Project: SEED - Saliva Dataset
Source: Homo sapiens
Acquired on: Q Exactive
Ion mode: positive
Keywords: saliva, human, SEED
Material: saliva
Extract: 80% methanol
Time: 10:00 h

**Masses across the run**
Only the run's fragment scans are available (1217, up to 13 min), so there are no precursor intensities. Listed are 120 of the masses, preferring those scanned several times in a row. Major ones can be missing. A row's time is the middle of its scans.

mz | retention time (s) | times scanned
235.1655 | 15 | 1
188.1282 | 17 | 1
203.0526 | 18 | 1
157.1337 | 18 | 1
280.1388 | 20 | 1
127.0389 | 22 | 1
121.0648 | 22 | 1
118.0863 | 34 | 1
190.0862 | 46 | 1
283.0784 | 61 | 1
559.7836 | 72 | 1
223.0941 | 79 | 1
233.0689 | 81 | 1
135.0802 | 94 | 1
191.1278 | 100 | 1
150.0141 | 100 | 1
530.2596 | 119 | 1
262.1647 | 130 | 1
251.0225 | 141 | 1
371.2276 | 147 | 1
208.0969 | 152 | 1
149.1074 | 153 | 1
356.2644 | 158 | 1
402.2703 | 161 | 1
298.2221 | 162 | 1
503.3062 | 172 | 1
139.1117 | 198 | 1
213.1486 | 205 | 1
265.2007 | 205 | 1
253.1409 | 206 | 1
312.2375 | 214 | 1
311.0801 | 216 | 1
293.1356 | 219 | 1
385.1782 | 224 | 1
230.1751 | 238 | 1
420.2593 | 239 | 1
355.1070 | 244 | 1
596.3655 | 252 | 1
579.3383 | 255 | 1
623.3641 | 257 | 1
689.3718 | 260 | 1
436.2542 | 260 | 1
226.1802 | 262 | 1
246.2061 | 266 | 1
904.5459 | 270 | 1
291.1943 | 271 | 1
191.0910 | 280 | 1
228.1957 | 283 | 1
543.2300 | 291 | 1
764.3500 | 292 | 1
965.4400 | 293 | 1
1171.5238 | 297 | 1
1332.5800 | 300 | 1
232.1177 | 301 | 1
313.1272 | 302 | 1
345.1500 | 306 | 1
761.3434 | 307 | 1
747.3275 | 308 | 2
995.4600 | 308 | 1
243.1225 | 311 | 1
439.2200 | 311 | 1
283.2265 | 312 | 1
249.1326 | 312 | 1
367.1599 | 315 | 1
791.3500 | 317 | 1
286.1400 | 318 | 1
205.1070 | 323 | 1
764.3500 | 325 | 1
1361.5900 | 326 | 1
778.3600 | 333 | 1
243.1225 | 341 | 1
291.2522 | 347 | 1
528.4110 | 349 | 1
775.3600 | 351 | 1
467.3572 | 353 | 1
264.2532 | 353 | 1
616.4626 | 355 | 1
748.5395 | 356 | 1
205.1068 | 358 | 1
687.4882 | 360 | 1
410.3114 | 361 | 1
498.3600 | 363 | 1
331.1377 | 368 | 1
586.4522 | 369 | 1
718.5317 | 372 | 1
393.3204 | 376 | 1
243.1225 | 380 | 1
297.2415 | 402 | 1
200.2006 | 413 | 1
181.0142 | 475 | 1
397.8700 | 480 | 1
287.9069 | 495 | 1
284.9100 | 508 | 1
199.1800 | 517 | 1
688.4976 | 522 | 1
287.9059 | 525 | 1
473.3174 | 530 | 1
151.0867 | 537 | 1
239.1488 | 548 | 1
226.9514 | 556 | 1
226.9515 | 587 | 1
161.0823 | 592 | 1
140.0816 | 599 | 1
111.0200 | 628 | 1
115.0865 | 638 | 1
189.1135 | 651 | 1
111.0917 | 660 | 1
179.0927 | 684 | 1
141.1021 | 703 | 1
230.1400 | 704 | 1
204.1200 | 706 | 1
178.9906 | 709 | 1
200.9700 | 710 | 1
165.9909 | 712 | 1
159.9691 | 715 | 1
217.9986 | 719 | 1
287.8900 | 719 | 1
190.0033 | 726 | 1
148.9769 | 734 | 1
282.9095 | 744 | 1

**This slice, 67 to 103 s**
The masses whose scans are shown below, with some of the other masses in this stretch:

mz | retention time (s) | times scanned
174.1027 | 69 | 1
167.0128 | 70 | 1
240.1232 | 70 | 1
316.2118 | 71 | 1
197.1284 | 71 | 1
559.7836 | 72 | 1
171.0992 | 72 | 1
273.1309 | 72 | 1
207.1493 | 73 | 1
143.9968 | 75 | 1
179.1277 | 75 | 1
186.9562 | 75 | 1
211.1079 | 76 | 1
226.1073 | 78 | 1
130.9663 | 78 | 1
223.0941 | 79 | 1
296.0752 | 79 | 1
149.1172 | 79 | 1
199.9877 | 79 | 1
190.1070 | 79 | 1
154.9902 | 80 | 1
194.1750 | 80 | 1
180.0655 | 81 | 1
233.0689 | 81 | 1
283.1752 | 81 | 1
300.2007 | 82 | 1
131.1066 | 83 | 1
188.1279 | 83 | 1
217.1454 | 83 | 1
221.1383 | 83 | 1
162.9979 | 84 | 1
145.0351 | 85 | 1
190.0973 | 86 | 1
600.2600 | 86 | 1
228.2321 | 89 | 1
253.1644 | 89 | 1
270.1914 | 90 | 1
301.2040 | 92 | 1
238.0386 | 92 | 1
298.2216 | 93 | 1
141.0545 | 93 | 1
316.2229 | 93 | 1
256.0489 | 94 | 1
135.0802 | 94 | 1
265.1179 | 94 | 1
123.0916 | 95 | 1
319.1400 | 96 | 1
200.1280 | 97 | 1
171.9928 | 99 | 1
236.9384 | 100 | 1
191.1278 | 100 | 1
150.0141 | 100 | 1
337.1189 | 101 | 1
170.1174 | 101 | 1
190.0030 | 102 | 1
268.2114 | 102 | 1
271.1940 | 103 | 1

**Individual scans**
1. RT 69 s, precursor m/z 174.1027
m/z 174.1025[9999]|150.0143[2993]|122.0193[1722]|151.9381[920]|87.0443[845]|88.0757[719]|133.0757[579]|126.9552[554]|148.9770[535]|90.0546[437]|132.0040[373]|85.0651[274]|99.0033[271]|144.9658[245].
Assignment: Ion formula C10H12N3+; adduct and structure open. A better scan would help confirm this.

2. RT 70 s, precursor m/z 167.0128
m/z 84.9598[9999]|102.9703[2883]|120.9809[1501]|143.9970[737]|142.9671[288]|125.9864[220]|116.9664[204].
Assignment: Likely inorganic or metal-containing ion.

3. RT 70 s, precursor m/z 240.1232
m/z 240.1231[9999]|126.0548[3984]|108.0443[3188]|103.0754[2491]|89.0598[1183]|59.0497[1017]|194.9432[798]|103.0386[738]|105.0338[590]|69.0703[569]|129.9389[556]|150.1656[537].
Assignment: Best ion formula, uncertain: C12H18NO4+.

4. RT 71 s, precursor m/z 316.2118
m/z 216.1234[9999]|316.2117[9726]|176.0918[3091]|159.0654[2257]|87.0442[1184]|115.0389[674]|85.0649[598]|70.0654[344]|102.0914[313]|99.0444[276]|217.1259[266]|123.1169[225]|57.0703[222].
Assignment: Tentatively COC(=O)CCC(=O)OCCN1C(C)(C)CC(O)CC1(C)C (C16H29NO5, [M+H]+).
Structure candidates for C16H29NO5 [M+H]+, most likely first:
  COC(=O)CCC(=O)OCCN1C(C)(C)CC(O)CC1(C)C 64%
  C=C(CC(=O)OC)OOCCN1C(C)(C)CC(O)CC1(C)C 6%
  COC(=O)CCC(=O)OCCN1C(C)(C)CCC(O)C1(C)C 3%
  none of these 27%

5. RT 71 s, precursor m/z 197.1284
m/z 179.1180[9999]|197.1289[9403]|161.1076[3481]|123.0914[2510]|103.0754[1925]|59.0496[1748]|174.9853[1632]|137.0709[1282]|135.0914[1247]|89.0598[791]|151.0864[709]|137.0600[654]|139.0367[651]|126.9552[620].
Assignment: Likely formula C10H16N2O2 ([M+H]+, ion C10H17N2O2+).

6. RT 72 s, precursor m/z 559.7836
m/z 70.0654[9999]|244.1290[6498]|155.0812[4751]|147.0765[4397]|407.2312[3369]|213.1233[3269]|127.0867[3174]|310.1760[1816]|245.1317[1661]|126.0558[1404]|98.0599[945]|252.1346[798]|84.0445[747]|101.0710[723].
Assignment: By mass alone: 155.0812 C7H11N2O2+, 147.0765 C5H11N2O3+, 127.0867 C6H11N2O+, 98.0599 C5H8NO+, 70.0654 C4H8N+. No confident formula. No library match.

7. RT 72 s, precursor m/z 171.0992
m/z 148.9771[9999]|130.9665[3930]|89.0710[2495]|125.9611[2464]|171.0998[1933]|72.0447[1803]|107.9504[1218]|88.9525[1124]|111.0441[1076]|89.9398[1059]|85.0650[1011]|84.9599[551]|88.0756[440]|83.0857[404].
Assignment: Best ion formula, uncertain: C7H16NaO3+. This ion alone may not settle the call. Some main peaks are unassigned, so the spectrum may be mixed.

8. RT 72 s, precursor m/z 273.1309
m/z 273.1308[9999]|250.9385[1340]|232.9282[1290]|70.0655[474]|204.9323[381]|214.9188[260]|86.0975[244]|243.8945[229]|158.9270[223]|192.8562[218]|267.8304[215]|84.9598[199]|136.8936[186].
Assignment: Likely inorganic or metal-containing ion.

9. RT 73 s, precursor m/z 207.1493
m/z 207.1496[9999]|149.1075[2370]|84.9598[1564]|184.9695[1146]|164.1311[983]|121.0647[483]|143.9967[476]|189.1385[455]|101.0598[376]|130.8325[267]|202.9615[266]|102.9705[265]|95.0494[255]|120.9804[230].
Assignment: Precursor loses H2O to 189.1385. Likely formula C12H18N2O ([M+H]+, ion C12H19N2O+).

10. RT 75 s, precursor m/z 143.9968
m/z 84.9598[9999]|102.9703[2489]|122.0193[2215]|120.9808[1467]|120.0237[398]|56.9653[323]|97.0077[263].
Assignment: Likely inorganic or metal-containing ion.

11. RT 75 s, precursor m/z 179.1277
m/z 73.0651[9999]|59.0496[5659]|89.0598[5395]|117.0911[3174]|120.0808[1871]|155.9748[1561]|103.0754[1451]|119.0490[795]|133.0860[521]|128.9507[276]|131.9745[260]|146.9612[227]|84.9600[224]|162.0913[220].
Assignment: By mass alone: 117.0911 C6H13O2+, 89.0598 C4H9O2+, 73.0651 C4H9O+, 59.0496 C3H7O+. Candidate ion formulas, none certain: C8H19O4+ 0.78. The first would be C8H18O4 as [M+H]+. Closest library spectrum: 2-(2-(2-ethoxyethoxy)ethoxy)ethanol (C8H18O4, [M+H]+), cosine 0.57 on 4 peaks; too weak to name it.

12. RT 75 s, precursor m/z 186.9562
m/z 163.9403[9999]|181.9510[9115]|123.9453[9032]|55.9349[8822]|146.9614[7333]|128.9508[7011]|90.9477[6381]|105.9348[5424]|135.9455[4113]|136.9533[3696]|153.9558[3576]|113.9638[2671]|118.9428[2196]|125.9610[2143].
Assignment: Likely inorganic or metal-containing ion.

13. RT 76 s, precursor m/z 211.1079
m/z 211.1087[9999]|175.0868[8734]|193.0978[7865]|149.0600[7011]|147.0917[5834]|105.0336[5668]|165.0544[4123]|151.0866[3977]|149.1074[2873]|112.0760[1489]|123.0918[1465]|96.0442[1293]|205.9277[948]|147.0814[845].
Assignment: Likely formula C10H14N2O3 ([M+H]+, ion C10H15N2O3+).

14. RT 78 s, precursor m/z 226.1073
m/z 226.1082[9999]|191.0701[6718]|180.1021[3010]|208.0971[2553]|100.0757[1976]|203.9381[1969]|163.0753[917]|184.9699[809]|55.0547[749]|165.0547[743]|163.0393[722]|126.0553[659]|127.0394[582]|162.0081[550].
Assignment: Likely formula C11H15NO4 ([M+H]+, ion C11H16NO4+).

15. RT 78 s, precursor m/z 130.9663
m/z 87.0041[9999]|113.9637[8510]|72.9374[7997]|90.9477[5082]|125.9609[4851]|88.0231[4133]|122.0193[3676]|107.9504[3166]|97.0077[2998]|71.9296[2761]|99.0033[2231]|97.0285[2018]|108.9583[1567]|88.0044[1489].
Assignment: Probably not a sample metabolite as such: iron adduct ion, FeC2H5NO2+.

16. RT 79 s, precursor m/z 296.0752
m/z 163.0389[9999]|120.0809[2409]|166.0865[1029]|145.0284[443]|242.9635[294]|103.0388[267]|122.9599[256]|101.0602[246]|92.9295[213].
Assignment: Likely formula C13H13NO7 ([M+H]+, ion C13H14NO7+).
Structure candidates for C13H13NO7 [M+H]+, most likely first:
  N-Caffeoyl-aspartic acid, O=C(O)CC(NC(=O)C=Cc1ccc(O)c(O)c1)C(=O)O 46%
  none of these 54%

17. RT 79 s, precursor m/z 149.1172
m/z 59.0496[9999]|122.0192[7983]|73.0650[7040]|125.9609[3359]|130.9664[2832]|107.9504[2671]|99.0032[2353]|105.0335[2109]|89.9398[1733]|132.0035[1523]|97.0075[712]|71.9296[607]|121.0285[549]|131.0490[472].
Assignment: Likely formula C7H16O3 ([M+H]+, ion C7H17O3+).

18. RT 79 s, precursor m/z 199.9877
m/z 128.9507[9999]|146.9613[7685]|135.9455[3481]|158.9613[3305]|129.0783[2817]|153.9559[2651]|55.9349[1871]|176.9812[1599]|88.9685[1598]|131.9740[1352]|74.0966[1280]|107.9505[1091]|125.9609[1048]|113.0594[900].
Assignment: Likely inorganic or metal-containing ion.

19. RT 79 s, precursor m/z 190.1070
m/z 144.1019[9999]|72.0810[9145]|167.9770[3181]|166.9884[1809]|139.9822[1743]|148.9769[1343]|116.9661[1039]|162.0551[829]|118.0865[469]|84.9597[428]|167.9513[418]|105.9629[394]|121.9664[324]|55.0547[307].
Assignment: Ion formula C8H16NO4+; adduct and structure open. Class: Carboxylic acids and derivatives.

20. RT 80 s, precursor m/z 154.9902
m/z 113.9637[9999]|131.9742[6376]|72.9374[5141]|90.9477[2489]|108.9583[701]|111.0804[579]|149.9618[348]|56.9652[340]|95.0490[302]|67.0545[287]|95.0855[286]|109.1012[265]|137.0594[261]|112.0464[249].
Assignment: Likely inorganic or metal-containing ion.

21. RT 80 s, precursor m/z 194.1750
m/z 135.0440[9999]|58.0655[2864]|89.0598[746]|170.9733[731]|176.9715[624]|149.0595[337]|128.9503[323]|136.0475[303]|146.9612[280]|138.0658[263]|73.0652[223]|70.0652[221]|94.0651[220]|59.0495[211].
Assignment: Best ion formula, uncertain: C9H24NO3+. This spectrum alone may not be enough to confirm it.

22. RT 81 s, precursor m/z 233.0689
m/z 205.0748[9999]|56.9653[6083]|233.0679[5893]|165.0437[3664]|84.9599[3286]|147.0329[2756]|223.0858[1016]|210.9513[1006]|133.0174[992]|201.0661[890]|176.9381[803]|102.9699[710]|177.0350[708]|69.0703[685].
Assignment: Probably not a sample metabolite as such: calcium adduct ion, CaC8H17O5+.

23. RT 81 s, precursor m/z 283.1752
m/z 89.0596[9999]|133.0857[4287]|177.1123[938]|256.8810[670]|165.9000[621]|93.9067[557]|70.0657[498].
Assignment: [M+H]+ of C12H26O7; probably Hexaethylene glycol, OCCOCCOCCOCCOCCOCCO or a near isomer. Class: Organooxygen compounds.
Structure candidates for C12H26O7 [M+H]+, most likely first:
  Hexaethylene glycol, OCCOCCOCCOCCOCCOCCO 45%
  none of these 55%

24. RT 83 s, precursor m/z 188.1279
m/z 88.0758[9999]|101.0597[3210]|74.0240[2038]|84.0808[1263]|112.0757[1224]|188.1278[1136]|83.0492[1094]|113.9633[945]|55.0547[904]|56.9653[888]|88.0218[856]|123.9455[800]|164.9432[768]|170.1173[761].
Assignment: Likely formula C9H17NO3 ([M+H]+, ion C9H18NO3+).

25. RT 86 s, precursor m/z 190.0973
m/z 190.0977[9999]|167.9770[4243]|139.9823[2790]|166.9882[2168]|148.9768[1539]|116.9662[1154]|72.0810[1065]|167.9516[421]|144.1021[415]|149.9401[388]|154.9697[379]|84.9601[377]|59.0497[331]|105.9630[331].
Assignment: By mass alone: 72.0810 C4H10N+, 59.0497 C3H7O+. No confident formula. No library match.

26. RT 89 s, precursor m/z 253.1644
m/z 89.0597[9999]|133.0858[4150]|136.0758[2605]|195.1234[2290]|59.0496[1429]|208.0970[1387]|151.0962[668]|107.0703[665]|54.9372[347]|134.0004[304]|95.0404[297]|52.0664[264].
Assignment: Likely formula C11H24O6 ([M+H]+, ion C11H25O6+). Class: Organooxygen compounds.
Structure candidates for C11H24O6 [M+H]+, most likely first:
  CC(CO)OCCOCCOCCOCCO (in silico) 12%
  none of these 88%

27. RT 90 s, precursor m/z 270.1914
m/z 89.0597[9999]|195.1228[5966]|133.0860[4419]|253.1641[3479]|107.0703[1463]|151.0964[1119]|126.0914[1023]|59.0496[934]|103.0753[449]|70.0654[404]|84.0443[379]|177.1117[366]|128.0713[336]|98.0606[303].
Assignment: Appears at about the same time as scan 26, and together they fit one molecule, C11H24O6, as [M+H]+ there and [M+NH4]+ here. So this ion is probably C11H28NO6+.
Structure candidates for C11H24O6 [M+NH4]+, most likely first:
  CC(CO)OCCOCCOCCOCCO (in silico) 10%
  CC(O)COCCOCCOCCOCCO 10%
  2,5,8,11,14-Pentaoxahexadecan-16-ol, COCCOCCOCCOCCOCCO 7%
  none of these 73%

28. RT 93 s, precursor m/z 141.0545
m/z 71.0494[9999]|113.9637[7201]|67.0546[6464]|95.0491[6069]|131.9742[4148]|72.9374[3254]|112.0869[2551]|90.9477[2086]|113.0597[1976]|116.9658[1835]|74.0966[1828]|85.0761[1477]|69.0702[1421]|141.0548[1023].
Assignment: Ion formula C7H9O3+; adduct and structure open.

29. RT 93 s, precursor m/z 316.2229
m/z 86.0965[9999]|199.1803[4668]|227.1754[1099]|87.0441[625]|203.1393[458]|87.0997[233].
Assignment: Likely formula C15H29N3O4 ([M+H]+, ion C15H30N3O4+). Class: Polypeptides.
Structure candidates for C15H29N3O4 [M+H]+, most likely first:
  Ile-Ile-Ala, CCC(C)C(N)C(=O)NC(C(=O)NC(C)C(=O)O)C(C)CC 9%
  Leu-Leu-Ala, CC(C)CC(N)C(=O)NC(CC(C)C)C(=O)NC(C)C(=O)O 6%
  Ile-Leu-Ala, CCC(C)C(N)C(=O)NC(CC(C)C)C(=O)NC(C)C(=O)O 6%
  Leu-Ile-Ala, CCC(C)C(NC(=O)C(N)CC(C)C)C(=O)NC(C)C(=O)O 5%
  none of these 74%

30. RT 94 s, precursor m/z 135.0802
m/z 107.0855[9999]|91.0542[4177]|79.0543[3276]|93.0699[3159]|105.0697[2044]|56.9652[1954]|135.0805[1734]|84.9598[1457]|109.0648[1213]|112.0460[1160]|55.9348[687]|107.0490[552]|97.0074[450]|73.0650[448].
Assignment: Ion formula C9H11O+; adduct and structure open.

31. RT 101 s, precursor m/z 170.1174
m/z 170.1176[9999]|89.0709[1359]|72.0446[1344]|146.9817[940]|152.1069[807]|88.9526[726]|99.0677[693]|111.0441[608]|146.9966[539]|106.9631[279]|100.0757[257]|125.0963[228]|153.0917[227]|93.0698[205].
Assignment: Precursor loses NH3 to 153.0917, H2O to 152.1069, CH3NO to 125.0963, C3H9N to 111.0441. Best ion formula, uncertain: C9H16NO2+.

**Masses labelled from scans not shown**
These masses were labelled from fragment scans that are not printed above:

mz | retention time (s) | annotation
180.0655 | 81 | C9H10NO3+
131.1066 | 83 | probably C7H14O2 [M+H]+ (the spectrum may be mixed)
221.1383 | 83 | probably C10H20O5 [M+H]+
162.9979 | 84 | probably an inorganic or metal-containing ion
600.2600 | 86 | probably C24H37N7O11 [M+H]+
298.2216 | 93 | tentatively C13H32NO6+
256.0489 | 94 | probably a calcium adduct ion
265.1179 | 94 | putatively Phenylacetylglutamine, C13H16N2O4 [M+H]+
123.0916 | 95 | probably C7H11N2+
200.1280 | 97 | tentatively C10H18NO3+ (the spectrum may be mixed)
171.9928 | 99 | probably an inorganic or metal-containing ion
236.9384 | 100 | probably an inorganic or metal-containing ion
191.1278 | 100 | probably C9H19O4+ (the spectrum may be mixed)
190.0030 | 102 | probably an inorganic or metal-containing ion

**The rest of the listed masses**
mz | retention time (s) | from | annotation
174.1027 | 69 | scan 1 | probably C10H12N3+
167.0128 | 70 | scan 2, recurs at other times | probably an inorganic or metal-containing ion (perhaps background, or a peak's tail)
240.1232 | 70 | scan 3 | tentatively C12H18NO4+
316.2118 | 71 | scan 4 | tentatively COC(=O)CCC(=O)OCCN1C(C)(C)CC(O)CC1(C)C, C16H29NO5 [M+H]+, usually a lab contaminant
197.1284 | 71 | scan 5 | probably C10H16N2O2 [M+H]+
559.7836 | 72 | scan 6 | no label
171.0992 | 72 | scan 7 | tentatively C7H16NaO3+ (the spectrum may be mixed)
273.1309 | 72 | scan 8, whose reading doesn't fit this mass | no label
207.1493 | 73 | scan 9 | probably C12H18N2O [M+H]+
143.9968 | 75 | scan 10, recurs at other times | probably an inorganic or metal-containing ion (perhaps background, or a peak's tail)
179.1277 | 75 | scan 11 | no label
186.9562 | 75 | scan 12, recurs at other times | probably an inorganic or metal-containing ion (perhaps background, or a peak's tail)
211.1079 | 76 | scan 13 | probably C10H14N2O3 [M+H]+
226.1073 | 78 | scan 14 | probably C11H15NO4 [M+H]+
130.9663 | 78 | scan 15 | probably an iron adduct ion
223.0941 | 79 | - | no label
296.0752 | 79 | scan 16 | probably C13H13NO7 [M+H]+
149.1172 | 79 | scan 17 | probably C7H16O3 [M+H]+
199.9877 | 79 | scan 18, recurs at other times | probably an inorganic or metal-containing ion (perhaps background, or a peak's tail)
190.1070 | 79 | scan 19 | C8H16NO4+
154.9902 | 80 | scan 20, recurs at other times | probably an inorganic or metal-containing ion (perhaps background, or a peak's tail)
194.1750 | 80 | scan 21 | tentatively C9H24NO3+
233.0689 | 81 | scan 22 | probably a calcium adduct ion
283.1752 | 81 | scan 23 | likely Hexaethylene glycol or an isomer, C12H26O7 [M+H]+, usually a lab contaminant
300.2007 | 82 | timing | probably [M+NH4]+ of the molecule that gives 283.1752 (likely Hexaethylene glycol or an isomer), usually a lab contaminant
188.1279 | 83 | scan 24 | probably C9H17NO3 [M+H]+
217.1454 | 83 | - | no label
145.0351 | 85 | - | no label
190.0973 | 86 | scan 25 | no label
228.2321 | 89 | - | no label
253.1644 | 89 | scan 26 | probably C11H24O6 [M+H]+
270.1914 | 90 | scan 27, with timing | probably [M+NH4]+ of the molecule that gives 253.1644 (C11H24O6)
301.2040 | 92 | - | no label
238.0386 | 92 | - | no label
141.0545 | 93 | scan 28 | C7H9O3+
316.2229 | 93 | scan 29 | probably C15H29N3O4 [M+H]+
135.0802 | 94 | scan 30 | C9H11O+
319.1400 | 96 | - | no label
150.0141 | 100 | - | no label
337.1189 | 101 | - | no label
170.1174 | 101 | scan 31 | tentatively C9H16NO2+
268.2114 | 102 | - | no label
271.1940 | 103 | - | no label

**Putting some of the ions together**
- At 81 s, 2 masses probably come from one molecule, likely Hexaethylene glycol or an isomer (C12H26O7), usually a lab contaminant: 283.1752 [M+H]+ and 300.2007 [M+NH4]+.
- At 89 s, 2 masses probably come from one molecule, C11H24O6: 253.1644 [M+H]+ and 270.1914 [M+NH4]+.